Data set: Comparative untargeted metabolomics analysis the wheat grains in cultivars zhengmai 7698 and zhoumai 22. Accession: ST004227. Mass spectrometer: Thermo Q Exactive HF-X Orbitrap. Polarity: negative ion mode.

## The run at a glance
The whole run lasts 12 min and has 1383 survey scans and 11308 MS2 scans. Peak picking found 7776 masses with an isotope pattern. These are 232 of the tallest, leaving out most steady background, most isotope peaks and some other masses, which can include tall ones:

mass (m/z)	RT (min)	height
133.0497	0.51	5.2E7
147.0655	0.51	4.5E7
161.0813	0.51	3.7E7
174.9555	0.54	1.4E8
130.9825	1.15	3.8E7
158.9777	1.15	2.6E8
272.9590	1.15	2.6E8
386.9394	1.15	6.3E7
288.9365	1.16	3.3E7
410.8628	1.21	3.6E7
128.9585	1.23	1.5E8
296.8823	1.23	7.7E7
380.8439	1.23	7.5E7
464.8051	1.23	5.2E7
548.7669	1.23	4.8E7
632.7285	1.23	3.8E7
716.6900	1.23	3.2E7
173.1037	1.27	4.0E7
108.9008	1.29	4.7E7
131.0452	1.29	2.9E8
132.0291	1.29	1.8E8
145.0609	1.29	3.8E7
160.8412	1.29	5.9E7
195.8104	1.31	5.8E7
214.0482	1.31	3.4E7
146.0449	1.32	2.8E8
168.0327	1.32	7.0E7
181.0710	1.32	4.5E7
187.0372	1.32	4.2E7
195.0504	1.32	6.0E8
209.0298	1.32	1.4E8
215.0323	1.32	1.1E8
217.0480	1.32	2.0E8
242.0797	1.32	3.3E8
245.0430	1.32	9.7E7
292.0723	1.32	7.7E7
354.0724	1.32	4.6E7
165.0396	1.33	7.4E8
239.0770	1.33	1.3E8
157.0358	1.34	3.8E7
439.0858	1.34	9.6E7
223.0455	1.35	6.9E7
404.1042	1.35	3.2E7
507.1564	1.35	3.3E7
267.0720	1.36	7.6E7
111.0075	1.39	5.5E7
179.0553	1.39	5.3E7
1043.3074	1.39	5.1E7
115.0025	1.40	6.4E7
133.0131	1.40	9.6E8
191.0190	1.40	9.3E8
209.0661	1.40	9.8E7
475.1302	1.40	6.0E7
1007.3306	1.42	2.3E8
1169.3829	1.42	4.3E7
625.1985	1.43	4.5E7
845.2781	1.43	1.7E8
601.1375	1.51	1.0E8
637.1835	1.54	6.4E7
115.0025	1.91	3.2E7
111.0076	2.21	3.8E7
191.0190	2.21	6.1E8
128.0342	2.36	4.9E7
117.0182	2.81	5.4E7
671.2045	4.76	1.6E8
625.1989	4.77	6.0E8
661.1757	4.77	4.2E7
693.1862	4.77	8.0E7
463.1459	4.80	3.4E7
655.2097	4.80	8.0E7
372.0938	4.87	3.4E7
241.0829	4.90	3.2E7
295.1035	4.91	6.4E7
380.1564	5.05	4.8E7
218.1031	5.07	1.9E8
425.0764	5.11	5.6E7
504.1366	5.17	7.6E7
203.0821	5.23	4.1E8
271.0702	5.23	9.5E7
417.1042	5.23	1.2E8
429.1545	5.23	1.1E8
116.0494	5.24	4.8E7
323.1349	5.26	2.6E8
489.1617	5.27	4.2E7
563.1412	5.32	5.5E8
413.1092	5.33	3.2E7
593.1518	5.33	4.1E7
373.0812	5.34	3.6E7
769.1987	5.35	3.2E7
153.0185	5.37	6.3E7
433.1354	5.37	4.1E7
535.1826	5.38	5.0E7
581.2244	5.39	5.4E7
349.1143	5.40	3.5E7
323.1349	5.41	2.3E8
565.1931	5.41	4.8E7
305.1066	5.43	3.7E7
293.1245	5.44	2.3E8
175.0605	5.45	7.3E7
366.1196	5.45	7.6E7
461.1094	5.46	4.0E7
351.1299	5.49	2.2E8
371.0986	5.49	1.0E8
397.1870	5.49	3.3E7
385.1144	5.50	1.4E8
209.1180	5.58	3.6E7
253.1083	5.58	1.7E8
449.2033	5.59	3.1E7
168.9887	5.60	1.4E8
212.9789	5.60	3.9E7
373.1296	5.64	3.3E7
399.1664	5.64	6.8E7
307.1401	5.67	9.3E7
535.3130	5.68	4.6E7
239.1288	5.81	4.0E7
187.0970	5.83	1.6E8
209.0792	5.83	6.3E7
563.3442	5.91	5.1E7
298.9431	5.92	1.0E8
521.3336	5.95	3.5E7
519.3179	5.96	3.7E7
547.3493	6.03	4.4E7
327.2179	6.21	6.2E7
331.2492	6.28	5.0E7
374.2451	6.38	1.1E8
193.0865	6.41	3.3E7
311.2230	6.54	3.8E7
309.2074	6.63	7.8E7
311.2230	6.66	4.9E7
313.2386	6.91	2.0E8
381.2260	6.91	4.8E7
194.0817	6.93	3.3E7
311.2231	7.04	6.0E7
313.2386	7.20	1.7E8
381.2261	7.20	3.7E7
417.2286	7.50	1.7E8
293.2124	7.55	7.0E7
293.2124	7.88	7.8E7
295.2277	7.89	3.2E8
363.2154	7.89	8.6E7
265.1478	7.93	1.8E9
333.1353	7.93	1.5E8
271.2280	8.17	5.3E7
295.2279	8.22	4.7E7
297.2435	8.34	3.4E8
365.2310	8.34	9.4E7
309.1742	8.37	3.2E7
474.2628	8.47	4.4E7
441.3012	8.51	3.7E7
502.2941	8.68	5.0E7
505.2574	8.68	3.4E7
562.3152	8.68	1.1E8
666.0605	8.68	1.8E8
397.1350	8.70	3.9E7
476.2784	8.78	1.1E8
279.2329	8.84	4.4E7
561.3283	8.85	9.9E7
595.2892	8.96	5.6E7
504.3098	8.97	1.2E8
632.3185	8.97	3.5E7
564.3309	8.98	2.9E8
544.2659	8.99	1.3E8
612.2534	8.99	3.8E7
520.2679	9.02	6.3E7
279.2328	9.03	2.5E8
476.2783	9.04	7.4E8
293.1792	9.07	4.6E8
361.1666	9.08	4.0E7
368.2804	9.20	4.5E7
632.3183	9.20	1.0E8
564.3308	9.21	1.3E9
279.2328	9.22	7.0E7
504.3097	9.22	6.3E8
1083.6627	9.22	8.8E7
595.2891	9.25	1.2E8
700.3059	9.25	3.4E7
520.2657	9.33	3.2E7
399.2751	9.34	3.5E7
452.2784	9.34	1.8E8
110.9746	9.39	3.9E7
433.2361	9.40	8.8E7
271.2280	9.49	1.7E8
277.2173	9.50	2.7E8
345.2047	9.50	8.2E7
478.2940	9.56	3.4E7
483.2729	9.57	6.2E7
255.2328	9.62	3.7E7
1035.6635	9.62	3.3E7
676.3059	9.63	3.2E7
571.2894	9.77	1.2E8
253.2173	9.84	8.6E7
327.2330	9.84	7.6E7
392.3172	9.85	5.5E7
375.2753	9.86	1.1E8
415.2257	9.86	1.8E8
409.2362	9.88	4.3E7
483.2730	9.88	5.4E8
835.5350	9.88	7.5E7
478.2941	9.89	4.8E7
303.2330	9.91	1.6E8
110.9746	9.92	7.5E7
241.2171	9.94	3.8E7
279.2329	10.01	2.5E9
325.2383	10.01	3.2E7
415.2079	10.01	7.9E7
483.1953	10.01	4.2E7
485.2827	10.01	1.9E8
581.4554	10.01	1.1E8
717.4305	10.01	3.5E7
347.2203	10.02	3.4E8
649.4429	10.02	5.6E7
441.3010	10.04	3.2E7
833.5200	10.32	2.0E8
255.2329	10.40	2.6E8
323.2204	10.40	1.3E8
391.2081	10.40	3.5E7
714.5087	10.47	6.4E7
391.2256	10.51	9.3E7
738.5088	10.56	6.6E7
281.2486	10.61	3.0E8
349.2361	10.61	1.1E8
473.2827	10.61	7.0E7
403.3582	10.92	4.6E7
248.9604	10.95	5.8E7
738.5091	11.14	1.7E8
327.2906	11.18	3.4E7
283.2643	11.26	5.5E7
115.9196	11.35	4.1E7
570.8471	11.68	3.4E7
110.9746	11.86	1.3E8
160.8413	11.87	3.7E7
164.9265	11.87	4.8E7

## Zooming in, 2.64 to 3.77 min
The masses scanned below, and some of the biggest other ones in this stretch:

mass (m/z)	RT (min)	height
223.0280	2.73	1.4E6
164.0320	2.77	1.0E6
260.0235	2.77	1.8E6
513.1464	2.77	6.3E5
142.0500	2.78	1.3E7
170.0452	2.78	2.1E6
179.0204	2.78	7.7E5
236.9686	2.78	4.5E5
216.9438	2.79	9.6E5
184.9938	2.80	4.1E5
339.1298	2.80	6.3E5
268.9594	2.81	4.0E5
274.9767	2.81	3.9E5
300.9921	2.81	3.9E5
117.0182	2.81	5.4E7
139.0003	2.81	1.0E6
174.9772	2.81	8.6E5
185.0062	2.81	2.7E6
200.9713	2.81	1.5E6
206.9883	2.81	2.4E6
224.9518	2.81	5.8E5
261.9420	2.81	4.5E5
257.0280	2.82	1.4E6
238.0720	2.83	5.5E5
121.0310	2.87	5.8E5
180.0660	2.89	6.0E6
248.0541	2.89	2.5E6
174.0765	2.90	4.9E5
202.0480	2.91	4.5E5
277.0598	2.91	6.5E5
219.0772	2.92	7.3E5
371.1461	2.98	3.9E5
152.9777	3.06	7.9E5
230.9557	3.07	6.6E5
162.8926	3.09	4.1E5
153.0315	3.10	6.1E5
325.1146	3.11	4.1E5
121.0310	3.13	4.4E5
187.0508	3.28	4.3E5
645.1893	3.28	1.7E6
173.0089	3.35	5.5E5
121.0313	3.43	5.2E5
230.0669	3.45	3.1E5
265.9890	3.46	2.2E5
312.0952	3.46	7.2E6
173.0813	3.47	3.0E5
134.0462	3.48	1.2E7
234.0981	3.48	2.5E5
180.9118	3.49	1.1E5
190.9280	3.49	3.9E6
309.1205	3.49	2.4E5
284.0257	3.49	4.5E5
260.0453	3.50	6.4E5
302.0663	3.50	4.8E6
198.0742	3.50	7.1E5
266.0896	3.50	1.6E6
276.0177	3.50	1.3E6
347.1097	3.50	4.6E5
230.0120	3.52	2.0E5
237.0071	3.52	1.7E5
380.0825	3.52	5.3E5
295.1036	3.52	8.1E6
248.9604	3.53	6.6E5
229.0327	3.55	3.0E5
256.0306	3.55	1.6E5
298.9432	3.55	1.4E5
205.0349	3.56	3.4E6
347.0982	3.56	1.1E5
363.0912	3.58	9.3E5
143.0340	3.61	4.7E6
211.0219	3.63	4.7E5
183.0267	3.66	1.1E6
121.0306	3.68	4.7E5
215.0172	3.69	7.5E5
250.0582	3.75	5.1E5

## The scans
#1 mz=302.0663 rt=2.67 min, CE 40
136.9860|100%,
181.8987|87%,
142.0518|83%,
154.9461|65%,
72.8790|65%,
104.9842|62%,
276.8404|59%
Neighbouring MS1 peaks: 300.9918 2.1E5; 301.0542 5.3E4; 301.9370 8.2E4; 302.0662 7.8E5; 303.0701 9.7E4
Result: Tentatively Adenosine, Nc1ncnc2c1ncn2C1OC(CO)C(O)C1O (C10H13N5O4, [M+Cl]-).

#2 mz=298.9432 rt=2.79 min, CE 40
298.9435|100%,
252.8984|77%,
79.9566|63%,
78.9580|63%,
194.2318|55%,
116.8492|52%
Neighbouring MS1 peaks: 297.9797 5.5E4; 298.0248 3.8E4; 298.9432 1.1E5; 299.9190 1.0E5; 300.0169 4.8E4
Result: Likely inorganic or metal-containing ion. Estimated probability 0.65.

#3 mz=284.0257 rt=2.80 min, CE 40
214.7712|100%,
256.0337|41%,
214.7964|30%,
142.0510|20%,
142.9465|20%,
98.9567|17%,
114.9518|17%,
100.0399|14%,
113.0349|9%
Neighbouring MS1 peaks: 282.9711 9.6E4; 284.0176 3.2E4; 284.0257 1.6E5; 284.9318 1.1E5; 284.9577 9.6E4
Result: Likely inorganic or metal-containing ion. Estimated probability 0.65.

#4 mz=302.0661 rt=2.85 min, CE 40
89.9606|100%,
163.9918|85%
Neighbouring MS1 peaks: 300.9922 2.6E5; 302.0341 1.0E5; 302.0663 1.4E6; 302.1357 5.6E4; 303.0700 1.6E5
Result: Tentative composition C10H13ClN5O4-. Another ion of the same compound would help confirm this.

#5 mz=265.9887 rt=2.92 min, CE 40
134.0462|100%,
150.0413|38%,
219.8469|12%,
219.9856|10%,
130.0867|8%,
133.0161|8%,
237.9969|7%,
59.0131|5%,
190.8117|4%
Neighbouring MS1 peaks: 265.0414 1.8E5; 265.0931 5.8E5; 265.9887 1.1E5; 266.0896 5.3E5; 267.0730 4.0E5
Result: No annotation. The spectrum may be mixed.

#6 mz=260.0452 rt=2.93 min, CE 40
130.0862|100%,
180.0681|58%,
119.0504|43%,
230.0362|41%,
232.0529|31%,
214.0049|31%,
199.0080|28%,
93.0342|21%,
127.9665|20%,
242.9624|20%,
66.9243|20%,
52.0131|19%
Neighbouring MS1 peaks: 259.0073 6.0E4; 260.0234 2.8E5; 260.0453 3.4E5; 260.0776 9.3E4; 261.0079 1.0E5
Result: No annotation. The spectrum may be mixed.

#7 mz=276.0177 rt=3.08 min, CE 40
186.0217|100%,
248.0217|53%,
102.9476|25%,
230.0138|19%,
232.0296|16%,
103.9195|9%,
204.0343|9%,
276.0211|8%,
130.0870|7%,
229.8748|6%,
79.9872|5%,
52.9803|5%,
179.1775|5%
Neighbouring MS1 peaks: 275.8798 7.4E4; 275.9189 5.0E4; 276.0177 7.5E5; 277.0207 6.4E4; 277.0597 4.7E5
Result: Precursor loses CO to 248.0217. Ranked ion formulas (unconfirmed): C9H10NO7S- 0.41.

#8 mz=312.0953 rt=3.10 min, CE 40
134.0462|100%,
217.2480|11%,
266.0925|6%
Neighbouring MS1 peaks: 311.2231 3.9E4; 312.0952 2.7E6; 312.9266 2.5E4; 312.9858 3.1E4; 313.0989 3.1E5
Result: This mass peaks at the same time as that of scan 1, and the two masses fit one molecule, C10H13N5O4, as [M+Cl]- there and [M+HCOO]- here. So this ion is probably C11H14N5O6-.
Fragment ions:
134.0462 C5H4N5-

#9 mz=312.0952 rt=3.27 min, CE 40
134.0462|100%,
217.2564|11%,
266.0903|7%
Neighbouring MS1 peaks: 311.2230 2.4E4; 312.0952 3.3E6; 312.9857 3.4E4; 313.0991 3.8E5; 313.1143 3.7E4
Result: This mass peaks at the same time as that of scan 1, and together they fit one molecule, C10H13N5O4, as [M+Cl]- there and [M+HCOO]- here. That would make the ion C11H14N5O6-.
Fragment ions:
134.0462 C5H4N5-

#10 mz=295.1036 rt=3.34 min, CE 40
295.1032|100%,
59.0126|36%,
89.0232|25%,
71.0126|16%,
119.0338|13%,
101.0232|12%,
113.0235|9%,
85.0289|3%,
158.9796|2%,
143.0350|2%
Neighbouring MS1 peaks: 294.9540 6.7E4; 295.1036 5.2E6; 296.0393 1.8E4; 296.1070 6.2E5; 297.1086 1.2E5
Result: Ion C11H19O9-, likely [M-H]- of C11H20O9; structure open. Estimated probability 0.99.
Fragment ions:
295.1032 precursor
143.0350 C6H7O4-
119.0338 C4H7O4-
113.0235 C5H5O3-
101.0232 C4H5O3-
89.0232 C3H5O3-
85.0289 C4H5O2-
71.0126 C3H3O2-
59.0126 C2H3O2-

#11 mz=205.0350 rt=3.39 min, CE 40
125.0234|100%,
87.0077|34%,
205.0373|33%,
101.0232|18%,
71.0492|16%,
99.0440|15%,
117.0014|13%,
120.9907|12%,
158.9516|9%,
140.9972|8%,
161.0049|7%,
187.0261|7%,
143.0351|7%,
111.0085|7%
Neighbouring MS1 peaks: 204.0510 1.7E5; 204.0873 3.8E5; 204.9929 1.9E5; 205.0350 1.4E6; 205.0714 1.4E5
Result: The ion is C7H9O7-. Estimated probability 1.00.
Fragment ions:
125.0234 C6H5O3- loss of CH4O4
111.0085 C5H3O3- loss of C2H6O4
101.0232 C4H5O3-
99.0440 C5H7O2-
87.0077 C3H3O3-
71.0492 C4H7O-

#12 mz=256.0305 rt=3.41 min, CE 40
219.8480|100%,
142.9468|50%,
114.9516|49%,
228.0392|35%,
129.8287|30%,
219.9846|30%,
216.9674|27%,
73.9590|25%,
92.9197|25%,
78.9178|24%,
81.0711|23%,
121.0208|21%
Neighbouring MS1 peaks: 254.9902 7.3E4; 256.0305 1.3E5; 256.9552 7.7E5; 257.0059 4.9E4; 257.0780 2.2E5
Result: Likely inorganic or metal-containing ion. Estimated probability 0.65. The spectrum may be mixed.

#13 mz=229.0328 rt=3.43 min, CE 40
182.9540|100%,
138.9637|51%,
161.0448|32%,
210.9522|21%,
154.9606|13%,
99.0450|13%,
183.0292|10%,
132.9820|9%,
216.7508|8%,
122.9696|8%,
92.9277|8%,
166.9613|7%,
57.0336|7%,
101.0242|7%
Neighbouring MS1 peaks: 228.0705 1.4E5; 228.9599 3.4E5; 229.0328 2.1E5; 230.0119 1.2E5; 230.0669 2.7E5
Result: Likely inorganic or metal-containing ion. Estimated probability 0.80. The spectrum may be mixed.

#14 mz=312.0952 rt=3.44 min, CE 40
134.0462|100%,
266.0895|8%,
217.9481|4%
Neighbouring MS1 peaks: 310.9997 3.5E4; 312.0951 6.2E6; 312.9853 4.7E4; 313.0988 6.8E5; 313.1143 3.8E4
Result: This mass peaks at the same time as that of scan 1, and together they fit one molecule, C10H13N5O4, as [M+Cl]- there and [M+HCOO]- here. The ion is then C11H14N5O6-.
Fragment ions:
134.0462 C5H4N5-

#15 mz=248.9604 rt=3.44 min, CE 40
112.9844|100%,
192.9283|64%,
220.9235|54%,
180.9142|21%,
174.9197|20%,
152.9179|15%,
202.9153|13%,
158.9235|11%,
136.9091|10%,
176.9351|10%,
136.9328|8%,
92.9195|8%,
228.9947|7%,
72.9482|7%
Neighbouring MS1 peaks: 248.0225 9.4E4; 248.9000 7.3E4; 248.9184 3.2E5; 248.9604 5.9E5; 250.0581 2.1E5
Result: Likely inorganic or metal-containing ion. Estimated probability 0.80. The spectrum may be mixed.

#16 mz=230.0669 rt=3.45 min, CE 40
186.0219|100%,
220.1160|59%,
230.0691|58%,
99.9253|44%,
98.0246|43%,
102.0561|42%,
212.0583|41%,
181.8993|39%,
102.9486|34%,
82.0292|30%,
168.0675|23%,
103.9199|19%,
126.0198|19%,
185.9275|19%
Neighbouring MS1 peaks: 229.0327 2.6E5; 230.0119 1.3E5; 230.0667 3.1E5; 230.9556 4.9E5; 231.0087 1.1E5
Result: Precursor loses C5H8O4 to 98.0246. The spectrum may be mixed.

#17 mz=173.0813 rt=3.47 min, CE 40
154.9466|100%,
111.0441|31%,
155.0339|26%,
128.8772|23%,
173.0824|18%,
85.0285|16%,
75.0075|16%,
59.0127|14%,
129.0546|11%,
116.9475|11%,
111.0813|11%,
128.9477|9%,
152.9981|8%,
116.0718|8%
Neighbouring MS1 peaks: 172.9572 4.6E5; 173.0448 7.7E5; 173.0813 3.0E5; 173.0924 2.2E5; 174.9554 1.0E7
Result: Ion C8H13O4-, likely [M-H]- of C8H14O4; structure open. The spectrum may be mixed.

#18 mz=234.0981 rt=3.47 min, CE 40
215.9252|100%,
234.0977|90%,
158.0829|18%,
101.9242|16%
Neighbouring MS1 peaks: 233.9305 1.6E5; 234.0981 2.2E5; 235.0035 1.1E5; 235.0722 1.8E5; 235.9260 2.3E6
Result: Tentative composition C9H16NO6-. A better scan would help confirm this. Some main peaks are unassigned, so the spectrum may be mixed.

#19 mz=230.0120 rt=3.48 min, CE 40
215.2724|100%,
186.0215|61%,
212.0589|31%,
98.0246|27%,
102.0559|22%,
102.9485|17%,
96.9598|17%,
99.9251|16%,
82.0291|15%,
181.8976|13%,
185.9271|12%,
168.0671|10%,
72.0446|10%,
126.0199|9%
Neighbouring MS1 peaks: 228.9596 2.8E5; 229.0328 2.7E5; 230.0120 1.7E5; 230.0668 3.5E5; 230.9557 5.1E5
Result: Likely inorganic or metal-containing ion. A better scan would help confirm this. Estimated probability 0.78. The spectrum may be mixed.

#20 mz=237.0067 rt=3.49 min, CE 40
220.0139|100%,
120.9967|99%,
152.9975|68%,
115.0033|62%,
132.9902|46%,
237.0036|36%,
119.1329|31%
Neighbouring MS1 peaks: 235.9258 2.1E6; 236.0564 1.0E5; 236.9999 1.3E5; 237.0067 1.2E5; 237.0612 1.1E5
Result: The ion is C7H9O7S-. A better scan would help confirm this. The spectrum may be mixed.

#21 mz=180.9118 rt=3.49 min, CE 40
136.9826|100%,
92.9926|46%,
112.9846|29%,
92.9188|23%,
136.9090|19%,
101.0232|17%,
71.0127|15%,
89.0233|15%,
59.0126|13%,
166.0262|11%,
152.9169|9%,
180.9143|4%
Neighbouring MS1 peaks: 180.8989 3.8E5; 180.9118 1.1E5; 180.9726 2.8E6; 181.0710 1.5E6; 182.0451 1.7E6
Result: No confident match or formula. The spectrum may be mixed.

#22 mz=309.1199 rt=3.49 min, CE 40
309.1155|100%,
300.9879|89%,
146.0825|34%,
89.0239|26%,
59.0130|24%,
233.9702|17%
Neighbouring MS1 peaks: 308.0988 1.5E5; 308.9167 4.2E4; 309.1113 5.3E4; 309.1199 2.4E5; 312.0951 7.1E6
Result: Tentative composition C12H21O9-. A better scan would help confirm this.

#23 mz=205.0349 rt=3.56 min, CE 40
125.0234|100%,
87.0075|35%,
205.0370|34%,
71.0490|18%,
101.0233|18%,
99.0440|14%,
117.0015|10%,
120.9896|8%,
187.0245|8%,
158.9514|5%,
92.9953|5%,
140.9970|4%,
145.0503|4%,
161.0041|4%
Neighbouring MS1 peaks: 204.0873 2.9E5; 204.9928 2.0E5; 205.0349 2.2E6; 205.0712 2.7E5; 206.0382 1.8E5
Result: The ion is C7H9O7-. Estimated probability 1.00.
Fragment ions:
187.0245 C7H7O6- loss of H2O
125.0234 C6H5O3- loss of CH4O4
101.0233 C4H5O3-
99.0440 C5H7O2-
87.0075 C3H3O3-
71.0490 C4H7O-

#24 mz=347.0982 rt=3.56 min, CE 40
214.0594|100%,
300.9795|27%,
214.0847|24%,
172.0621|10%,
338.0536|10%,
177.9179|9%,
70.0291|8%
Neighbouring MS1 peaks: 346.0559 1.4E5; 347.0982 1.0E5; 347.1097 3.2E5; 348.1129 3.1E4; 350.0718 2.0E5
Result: Tentative composition C14H19O10-. Another ion of the same compound would help confirm this. Some main peaks are unassigned, so the spectrum may be mixed. The spectrum may be mixed.

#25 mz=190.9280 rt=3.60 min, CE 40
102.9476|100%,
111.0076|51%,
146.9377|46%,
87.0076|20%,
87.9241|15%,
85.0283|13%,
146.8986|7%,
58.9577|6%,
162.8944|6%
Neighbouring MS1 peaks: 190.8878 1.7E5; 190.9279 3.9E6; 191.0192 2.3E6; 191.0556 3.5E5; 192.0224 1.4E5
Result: Likely inorganic or metal-containing ion. Estimated probability 0.80.

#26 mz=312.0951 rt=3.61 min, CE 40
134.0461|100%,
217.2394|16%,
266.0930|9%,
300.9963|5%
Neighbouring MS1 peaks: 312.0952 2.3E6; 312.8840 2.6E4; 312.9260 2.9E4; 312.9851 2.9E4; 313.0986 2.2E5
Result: This mass peaks at the same time as that of scan 1, and together they fit one molecule, C10H13N5O4, as [M+Cl]- there and [M+HCOO]- here. So this ion is probably C11H14N5O6-.

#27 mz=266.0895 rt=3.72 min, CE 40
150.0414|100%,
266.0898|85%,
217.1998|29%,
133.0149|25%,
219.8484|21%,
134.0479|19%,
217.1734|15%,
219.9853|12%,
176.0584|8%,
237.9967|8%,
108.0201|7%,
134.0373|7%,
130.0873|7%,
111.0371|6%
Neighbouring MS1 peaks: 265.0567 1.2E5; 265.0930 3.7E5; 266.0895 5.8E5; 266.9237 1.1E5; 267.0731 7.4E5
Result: This mass peaks at the same time as that of scan 1, and together they fit one molecule, C10H13N5O4, as [M+Cl]- there and [M-H]- here. Going by this scan only: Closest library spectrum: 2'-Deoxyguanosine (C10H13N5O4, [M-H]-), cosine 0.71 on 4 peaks; too weak to name it.

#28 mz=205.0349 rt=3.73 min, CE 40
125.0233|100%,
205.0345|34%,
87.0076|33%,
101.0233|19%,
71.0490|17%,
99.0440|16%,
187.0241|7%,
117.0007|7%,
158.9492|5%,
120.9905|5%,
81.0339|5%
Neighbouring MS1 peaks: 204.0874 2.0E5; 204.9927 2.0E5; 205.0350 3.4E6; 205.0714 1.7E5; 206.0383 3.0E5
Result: [M-H]- of 2-methylcitrate (C7H10O7); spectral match. CC(C(=O)O)C(O)(CC(=O)O)C(=O)O.
Fragment ions:
205.0345 precursor
187.0241 C7H7O6- loss of H2O
125.0233 C6H5O3- loss of CH4O4
101.0233 C4H5O3-
99.0440 C5H7O2-
87.0076 C3H3O3-
81.0339 C5H5O-
71.0490 C4H7O-

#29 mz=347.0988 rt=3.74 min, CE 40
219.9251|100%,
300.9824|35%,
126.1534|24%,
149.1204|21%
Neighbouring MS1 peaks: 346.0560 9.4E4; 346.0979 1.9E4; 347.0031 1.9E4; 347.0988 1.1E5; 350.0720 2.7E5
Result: Tentative composition C14H19O10-. Another ion of the same compound would help confirm this. Some main peaks are unassigned, so the spectrum may be mixed.

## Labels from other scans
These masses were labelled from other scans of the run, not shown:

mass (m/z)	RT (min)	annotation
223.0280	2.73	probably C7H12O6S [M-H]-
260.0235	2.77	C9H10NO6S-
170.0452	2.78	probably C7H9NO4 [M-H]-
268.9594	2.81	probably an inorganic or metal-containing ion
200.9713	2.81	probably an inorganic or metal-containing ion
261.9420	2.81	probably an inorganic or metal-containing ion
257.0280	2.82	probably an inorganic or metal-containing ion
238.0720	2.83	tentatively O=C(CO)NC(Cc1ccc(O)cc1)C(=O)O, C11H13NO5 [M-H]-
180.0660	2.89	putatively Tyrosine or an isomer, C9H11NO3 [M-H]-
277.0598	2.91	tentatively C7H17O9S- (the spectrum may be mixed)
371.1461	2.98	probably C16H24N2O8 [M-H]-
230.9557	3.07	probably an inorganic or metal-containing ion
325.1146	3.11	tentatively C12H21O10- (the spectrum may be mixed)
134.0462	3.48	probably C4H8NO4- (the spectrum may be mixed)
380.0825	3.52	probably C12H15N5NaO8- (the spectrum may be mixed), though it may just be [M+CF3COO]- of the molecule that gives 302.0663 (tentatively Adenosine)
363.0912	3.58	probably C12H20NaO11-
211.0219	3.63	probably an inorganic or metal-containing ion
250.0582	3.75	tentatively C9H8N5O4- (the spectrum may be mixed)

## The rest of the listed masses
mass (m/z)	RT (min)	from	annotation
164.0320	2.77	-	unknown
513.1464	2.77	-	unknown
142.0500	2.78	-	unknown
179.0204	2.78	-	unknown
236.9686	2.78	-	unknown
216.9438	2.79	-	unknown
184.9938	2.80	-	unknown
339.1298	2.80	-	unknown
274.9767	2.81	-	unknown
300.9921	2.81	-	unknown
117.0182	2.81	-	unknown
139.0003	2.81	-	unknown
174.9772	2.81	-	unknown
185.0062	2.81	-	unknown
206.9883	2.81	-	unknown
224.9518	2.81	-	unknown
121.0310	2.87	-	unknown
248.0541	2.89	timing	probably [M-H+HCOONa]- of the molecule that gives 180.0660 (putatively Tyrosine or an isomer)
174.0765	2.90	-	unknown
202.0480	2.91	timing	probably [M+Na-2H]- of the molecule that gives 180.0660 (putatively Tyrosine or an isomer)
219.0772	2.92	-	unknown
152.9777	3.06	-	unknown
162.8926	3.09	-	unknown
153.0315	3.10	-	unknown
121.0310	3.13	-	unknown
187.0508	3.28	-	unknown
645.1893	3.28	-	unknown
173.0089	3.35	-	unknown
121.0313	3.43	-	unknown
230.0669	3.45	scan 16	unknown
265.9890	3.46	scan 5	unknown
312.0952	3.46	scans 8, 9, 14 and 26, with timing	probably [M+HCOO]- of the molecule that gives 302.0663 (tentatively Adenosine)
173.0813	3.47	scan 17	probably C8H14O4 [M-H]- (the spectrum may be mixed)
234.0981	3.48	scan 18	tentatively C9H16NO6- (the spectrum may be mixed)
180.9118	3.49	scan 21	unknown
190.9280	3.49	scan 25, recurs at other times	probably an inorganic or metal-containing ion (perhaps background, or a peak's tail)
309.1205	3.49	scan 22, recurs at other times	tentatively C12H21O9- (perhaps background, or a peak's tail)
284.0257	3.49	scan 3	probably an inorganic or metal-containing ion
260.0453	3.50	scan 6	unknown
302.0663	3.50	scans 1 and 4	tentatively Adenosine, C10H13N5O4 [M+Cl]-
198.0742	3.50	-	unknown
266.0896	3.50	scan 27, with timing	probably [M-H]- of the molecule that gives 302.0663 (tentatively Adenosine)
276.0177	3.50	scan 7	unknown
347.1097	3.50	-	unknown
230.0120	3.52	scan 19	probably an inorganic or metal-containing ion
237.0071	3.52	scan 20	probably C7H9O7S- (the spectrum may be mixed)
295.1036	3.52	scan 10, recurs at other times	probably C11H20O9 [M-H]- (perhaps background, or a peak's tail)
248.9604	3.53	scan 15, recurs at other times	probably an inorganic or metal-containing ion (perhaps background, or a peak's tail)
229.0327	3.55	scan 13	probably an inorganic or metal-containing ion
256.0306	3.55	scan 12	probably an inorganic or metal-containing ion
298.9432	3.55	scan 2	probably an inorganic or metal-containing ion
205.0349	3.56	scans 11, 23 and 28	putatively 2-methylcitrate, C7H10O7 [M-H]-
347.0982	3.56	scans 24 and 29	tentatively C14H19O10- (the spectrum may be mixed)
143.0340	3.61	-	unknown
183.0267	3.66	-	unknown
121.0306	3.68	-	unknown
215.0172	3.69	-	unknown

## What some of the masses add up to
- At 2.89 min, 3 masses probably come from one molecule, putatively Tyrosine or an isomer (C9H11NO3): 180.0660 [M-H]-, 202.0480 [M+Na-2H]- and 248.0541 [M-H+HCOONa]-.
- At 3.50 min, 3 masses probably come from one molecule, tentatively Adenosine (C10H13N5O4): 302.0663 [M+Cl]-, 266.0896 [M-H]- and 312.0952 [M+HCOO]-.